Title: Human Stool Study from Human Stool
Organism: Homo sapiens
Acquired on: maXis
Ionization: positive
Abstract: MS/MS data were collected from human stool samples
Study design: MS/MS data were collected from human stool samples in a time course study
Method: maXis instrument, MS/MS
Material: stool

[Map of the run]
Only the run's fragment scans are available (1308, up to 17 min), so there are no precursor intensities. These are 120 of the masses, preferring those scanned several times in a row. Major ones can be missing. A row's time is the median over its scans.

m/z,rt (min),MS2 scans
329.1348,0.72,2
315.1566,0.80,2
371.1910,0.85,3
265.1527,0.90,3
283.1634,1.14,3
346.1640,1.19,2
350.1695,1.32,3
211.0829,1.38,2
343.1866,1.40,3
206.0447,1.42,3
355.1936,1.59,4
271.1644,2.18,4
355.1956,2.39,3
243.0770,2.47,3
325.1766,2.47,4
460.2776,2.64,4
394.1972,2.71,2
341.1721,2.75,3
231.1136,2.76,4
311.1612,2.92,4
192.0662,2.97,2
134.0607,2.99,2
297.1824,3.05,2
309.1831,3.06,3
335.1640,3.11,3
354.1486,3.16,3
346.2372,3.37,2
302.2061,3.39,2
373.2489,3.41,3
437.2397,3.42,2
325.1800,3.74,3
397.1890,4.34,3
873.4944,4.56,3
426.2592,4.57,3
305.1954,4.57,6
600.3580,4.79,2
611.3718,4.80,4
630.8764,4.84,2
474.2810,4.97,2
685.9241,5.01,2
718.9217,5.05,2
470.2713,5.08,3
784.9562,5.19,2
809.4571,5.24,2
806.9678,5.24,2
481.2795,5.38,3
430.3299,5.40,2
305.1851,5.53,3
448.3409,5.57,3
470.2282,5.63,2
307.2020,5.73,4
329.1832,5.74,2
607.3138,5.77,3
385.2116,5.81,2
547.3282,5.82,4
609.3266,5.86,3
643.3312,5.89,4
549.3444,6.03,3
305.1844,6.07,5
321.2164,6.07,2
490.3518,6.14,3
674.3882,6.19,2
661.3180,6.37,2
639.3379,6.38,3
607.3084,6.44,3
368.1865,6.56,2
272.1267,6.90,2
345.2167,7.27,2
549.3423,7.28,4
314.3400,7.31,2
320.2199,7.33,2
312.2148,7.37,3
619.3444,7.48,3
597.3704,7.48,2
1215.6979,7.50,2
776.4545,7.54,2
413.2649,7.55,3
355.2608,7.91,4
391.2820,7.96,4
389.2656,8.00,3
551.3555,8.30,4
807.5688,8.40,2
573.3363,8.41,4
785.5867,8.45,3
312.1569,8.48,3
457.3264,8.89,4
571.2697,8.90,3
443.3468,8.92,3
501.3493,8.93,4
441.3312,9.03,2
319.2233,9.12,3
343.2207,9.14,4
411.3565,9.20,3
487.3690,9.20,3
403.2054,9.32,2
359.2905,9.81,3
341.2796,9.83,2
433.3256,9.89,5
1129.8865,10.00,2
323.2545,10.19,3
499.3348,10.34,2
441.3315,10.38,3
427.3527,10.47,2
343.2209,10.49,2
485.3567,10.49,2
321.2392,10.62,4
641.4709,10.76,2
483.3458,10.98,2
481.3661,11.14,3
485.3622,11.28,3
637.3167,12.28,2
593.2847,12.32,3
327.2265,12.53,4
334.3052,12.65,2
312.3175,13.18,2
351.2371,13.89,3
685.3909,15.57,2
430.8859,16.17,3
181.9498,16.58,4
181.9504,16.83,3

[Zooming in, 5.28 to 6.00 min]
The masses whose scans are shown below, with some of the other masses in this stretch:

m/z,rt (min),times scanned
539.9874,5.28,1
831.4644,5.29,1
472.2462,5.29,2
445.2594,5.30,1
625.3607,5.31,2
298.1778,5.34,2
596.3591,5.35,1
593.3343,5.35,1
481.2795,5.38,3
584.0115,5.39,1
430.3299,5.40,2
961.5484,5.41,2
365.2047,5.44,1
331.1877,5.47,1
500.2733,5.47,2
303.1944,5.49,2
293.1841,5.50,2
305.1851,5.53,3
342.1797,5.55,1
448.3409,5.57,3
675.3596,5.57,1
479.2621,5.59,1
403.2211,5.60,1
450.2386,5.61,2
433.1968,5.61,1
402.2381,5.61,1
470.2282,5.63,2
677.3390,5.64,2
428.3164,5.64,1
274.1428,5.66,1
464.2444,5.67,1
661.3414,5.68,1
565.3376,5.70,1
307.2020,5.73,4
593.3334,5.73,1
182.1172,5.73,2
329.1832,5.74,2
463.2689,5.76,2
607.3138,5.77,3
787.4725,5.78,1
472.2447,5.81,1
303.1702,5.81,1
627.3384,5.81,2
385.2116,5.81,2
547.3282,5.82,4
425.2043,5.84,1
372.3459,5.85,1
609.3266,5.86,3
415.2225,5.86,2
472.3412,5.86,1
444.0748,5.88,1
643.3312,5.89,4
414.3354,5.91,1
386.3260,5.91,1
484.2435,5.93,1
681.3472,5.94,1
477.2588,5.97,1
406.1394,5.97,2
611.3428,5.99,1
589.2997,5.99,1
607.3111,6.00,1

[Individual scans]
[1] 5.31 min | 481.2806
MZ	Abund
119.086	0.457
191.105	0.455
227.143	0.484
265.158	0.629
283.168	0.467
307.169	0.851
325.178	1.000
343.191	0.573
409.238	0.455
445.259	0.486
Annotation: Precursor loses 2 H2O to 445.259. Formula: undetermined. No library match.

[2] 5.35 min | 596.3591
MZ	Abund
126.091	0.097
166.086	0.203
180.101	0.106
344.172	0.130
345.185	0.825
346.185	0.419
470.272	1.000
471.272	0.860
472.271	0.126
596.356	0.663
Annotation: Fragments with one fitting formula: 166.086 C9H12NO2+, 126.091 C7H12NO+. Formula: undetermined. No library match.

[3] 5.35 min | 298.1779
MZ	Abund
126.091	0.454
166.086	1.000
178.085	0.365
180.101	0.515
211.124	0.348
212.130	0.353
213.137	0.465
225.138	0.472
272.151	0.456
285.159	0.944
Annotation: Formula: undetermined. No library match.

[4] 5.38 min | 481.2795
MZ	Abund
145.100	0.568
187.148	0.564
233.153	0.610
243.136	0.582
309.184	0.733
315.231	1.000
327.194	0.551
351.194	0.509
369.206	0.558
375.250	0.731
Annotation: Ion formula probably C26H41O8+. This scan alone may not settle the call.

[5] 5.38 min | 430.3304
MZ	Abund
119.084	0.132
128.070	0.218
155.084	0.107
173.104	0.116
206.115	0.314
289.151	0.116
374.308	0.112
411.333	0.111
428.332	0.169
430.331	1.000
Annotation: Ion formula probably C27H44NO3+. This scan alone may not settle the call.

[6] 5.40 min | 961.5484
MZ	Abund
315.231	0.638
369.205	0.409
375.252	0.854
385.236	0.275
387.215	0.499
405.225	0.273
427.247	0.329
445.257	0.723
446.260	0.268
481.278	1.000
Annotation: Ion formula probably C52H81O16+.

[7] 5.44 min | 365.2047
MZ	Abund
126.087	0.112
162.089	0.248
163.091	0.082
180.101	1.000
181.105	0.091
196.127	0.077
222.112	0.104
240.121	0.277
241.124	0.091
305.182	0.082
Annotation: Assigned product ions: 305.182 C17H25N2O3+, 240.121 C12H18NO4+, 222.112 C12H16NO3+, 180.101 C10H14NO2+, 162.089 C10H12NO+. Ion C19H29N2O5+, likely [M+H]+ of C19H28N2O5; structure open.

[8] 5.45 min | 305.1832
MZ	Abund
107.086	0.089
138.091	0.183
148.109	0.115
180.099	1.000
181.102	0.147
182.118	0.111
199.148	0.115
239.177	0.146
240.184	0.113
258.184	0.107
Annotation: Fragments with one fitting formula: 138.091 C8H12NO+, 107.086 C8H11+. Formula: undetermined. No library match.

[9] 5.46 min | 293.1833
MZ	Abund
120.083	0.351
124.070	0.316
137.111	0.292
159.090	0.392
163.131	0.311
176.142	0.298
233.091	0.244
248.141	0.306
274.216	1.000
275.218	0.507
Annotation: Ion formula probably C16H25N2O3+. This scan alone may not settle the call. Some main peaks are unassigned, so the spectrum may be mixed.

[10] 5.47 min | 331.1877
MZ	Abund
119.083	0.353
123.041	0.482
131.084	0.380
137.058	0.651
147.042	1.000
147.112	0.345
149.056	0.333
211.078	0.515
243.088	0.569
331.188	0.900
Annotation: Ion C20H27O4+, likely [M+H]+ of C20H26O4; structure open. Some main peaks are unassigned, so the spectrum may be mixed.

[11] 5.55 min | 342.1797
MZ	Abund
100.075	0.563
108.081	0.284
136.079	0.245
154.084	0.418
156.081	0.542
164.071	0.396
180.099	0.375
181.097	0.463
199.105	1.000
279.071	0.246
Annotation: Fragments with one fitting formula: 100.075 C5H10NO+. Formula: undetermined. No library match.

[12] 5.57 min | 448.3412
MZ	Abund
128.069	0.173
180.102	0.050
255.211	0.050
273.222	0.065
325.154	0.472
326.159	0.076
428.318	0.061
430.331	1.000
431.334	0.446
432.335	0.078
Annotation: Assigned product ions: 430.331 C27H44NO3+, 128.069 C6H10NO2+. The ion is C27H46NO4+. Likely class: Steroids and steroid derivatives.

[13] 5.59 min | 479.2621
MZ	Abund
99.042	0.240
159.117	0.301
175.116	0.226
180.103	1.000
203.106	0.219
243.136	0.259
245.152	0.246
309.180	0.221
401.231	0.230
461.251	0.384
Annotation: Precursor loses H2O to 461.251. Ion formula probably C26H39O8+.

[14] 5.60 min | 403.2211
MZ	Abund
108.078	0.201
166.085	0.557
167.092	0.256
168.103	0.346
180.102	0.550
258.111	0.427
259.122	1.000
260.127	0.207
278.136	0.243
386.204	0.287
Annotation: Formula: undetermined. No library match.

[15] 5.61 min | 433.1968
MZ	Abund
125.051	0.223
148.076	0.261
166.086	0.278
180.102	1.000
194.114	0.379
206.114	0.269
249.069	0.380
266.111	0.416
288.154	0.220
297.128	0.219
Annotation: Formula: undetermined. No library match.

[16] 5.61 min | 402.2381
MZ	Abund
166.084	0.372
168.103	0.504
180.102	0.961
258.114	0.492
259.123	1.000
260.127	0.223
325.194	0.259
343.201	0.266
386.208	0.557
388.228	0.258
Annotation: Formula: undetermined. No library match.

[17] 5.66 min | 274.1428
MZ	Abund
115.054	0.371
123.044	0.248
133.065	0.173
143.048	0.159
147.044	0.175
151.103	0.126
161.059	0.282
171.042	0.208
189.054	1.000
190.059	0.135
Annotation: [M+H]+ of C16H19NO3; best candidate, uncertain: O=C(C=CC=Cc1ccc(O)c(O)c1)N1CCCCC1.
Ranked candidates for C16H19NO3 [M+H]+: O=C(C=CC=Cc1ccc(O)c(O)c1)N1CCCCC1: 64%; O=C(C=CC=Cc1cccc(O)c1O)N1CCCCC1 (in silico): 3%; something else: 33%

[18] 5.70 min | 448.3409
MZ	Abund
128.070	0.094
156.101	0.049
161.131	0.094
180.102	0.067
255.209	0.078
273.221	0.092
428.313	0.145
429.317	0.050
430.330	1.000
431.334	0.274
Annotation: The ion is C27H46NO4+. Likely class: Steroids and steroid derivatives.

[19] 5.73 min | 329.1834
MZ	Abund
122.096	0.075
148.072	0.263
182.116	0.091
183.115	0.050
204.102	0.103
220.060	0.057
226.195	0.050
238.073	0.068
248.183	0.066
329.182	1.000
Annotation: Fragments with one fitting formula: 122.096 C8H12N+. Formula: undetermined. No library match.

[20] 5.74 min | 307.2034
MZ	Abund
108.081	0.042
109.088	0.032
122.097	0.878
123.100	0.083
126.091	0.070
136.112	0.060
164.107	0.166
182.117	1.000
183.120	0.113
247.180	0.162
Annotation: Fragments with one fitting formula: 164.107 C10H14NO+, 126.091 C7H12NO+. Formula: undetermined. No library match.

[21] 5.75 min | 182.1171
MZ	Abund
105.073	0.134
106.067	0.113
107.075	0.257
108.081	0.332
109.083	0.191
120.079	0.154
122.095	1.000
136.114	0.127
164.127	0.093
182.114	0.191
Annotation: Precursor loses C2H4O2 to 122.095. Assigned ions: 122.095 C8H12N+, 120.079 C8H10N+, 108.081 C7H10N+. Ion C10H16NO2+, likely [M+H]+ of C10H15NO2; structure open.

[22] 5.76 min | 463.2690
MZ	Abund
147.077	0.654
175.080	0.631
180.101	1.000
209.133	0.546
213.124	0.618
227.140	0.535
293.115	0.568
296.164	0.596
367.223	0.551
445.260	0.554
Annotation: Precursor loses H2O to 445.260. Ion formula probably C26H39O7+. This scan alone may not settle the call. Some main peaks are unassigned, so the spectrum may be mixed.

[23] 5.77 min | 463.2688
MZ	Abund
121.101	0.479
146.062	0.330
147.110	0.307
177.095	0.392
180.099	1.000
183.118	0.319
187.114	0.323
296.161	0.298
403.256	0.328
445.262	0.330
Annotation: Ion formula probably C26H39O7+. This scan alone may not settle the call.

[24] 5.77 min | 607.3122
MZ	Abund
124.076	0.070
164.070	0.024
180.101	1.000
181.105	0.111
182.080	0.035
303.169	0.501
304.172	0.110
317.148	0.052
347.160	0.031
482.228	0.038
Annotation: Ion C33H43N4O7+, likely [M+H]+ of C33H42N4O7; structure open. Likely class: Tetrapyrroles and derivatives.

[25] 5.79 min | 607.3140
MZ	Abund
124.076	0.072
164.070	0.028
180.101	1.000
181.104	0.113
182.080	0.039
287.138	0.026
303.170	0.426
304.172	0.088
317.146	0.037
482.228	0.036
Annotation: Ion C33H43N4O7+, likely [M+H]+ of C33H42N4O7; structure open.

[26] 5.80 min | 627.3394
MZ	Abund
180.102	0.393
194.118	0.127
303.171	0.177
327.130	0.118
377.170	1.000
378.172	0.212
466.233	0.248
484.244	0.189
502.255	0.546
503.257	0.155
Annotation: Ion formula probably C33H47N4O8+. This scan alone may not settle the call.

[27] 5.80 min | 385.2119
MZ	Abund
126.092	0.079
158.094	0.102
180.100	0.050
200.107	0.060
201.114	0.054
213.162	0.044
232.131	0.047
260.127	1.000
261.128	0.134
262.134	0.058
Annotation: Ion formula probably C22H29N2O4+. This scan alone may not settle the call.

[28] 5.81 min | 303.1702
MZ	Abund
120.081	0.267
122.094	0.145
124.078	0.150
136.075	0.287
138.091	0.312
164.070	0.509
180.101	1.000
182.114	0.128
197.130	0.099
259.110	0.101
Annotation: Fragments with one fitting formula: 120.081 C8H10N+. Possible markers: 120.081 (phenylalanine immonium). Formula: undetermined. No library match.

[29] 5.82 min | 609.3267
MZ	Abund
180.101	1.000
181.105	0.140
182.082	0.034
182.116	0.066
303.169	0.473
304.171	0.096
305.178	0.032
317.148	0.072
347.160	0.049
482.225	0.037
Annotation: Ion C33H45N4O7+, likely [M+H]+ of C33H44N4O7; structure open. Likely class: Tetrapyrroles and derivatives.

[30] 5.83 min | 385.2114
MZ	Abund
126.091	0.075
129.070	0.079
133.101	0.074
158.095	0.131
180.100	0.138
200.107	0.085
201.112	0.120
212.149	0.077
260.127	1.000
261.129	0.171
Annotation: Ion formula probably C22H29N2O4+. This scan alone may not settle the call.

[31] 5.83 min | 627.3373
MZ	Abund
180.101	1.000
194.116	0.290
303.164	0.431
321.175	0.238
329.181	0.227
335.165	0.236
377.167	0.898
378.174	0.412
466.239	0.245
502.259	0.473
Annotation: Ion C33H47N4O8+, likely [M+H]+ of C33H46N4O8; structure open. Likely class: Tetrapyrroles and derivatives. This scan alone may not settle the call.

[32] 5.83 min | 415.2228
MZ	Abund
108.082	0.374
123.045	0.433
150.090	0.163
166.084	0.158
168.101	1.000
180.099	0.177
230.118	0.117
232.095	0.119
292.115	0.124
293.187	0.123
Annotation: Fragments: 180.099 C10H14NO2+, 168.101 C9H14NO2+, 166.084 C9H12NO2+, 150.090 C9H12NO+. The ion is C23H31N2O5+.

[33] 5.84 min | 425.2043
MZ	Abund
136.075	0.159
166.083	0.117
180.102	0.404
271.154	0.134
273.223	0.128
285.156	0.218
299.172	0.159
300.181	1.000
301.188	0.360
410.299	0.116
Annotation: Ion formula probably C24H29N2O5+.

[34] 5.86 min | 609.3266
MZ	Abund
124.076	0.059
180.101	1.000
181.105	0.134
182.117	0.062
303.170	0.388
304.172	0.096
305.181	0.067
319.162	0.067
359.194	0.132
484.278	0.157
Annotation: Appears at about the same time as scan 31, and the two masses fit one molecule, C33H46N4O8, as [M+H]+ there and [M+H-H2O]+ here. That would make the ion C33H45N4O7+.

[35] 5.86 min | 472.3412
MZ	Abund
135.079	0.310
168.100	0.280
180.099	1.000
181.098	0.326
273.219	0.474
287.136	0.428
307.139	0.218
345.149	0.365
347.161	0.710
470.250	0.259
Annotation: Ion formula probably C29H46NO4+. This scan alone may not settle the call. Some main peaks are unassigned, so the spectrum may be mixed.

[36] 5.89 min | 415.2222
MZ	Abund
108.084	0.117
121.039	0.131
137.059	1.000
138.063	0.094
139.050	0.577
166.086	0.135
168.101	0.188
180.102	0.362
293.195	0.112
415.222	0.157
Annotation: Ion formula probably C23H31N2O5+. This scan alone may not settle the call.

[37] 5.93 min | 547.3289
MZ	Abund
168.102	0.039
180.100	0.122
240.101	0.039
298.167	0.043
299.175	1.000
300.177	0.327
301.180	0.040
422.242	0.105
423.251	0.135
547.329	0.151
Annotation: Ion formula probably C32H43N4O4+. This scan alone may not settle the call.

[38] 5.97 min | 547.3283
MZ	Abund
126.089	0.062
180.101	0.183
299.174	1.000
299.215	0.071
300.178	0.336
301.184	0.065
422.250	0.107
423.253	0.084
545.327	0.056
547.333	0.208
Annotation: Ion formula probably C32H43N4O4+. This scan alone may not settle the call.

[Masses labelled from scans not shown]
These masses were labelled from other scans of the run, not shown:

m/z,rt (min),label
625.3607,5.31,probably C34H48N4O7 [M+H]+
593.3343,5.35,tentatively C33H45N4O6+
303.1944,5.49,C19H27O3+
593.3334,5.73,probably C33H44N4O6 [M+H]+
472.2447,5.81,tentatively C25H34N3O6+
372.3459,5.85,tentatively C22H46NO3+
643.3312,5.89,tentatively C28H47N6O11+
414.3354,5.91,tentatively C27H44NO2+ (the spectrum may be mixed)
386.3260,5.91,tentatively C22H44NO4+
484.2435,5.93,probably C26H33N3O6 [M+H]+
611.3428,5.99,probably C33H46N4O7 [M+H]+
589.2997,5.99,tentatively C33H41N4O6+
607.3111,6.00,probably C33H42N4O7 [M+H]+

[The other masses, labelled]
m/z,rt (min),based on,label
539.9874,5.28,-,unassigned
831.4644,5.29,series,"probably an ethoxylated polymer, one of a series with steps of C2H4O"
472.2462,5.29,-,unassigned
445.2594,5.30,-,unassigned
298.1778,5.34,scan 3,unassigned
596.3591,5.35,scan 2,unassigned
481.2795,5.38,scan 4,tentatively C26H41O8+
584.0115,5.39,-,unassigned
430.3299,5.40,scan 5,tentatively C27H44NO3+
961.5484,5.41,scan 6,tentatively C52H81O16+
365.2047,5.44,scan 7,probably C19H28N2O5 [M+H]+
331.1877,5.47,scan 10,probably C20H26O4 [M+H]+ (the spectrum may be mixed)
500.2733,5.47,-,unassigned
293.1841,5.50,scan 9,tentatively C16H25N2O3+ (the spectrum may be mixed)
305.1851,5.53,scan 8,unassigned
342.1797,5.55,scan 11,unassigned
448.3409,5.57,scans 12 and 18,C27H46NO4+
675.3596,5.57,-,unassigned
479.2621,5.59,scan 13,tentatively C26H39O8+
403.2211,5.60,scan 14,unassigned
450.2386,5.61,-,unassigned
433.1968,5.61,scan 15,unassigned
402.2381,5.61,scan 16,unassigned
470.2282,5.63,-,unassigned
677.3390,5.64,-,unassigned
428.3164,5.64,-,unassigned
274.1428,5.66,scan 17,"tentatively O=C(C=CC=Cc1ccc(O)c(O)c1)N1CCCCC1, C16H19NO3 [M+H]+"
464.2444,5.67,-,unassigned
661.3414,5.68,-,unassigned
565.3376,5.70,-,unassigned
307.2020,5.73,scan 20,unassigned
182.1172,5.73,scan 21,probably C10H15NO2 [M+H]+
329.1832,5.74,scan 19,unassigned
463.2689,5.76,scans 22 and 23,tentatively C26H39O7+ (the spectrum may be mixed)
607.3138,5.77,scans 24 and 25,probably C33H42N4O7 [M+H]+
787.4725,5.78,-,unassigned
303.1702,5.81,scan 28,unassigned
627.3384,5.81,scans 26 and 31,probably C33H46N4O8 [M+H]+
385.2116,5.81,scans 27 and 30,tentatively C22H29N2O4+
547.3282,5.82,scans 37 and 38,tentatively C32H43N4O4+
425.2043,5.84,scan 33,tentatively C24H29N2O5+
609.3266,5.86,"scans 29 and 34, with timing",probably [M+H-H2O]+ of the molecule that gives 627.3384 (C33H46N4O8)
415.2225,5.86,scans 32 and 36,C23H31N2O5+
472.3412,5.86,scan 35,tentatively C29H46NO4+ (the spectrum may be mixed)
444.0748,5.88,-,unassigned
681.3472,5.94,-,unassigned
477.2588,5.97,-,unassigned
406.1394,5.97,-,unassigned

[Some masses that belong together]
- At 5.81 min, 2 masses probably come from one molecule, C33H46N4O8: 627.3384 [M+H]+ and 609.3266 [M+H-H2O]+.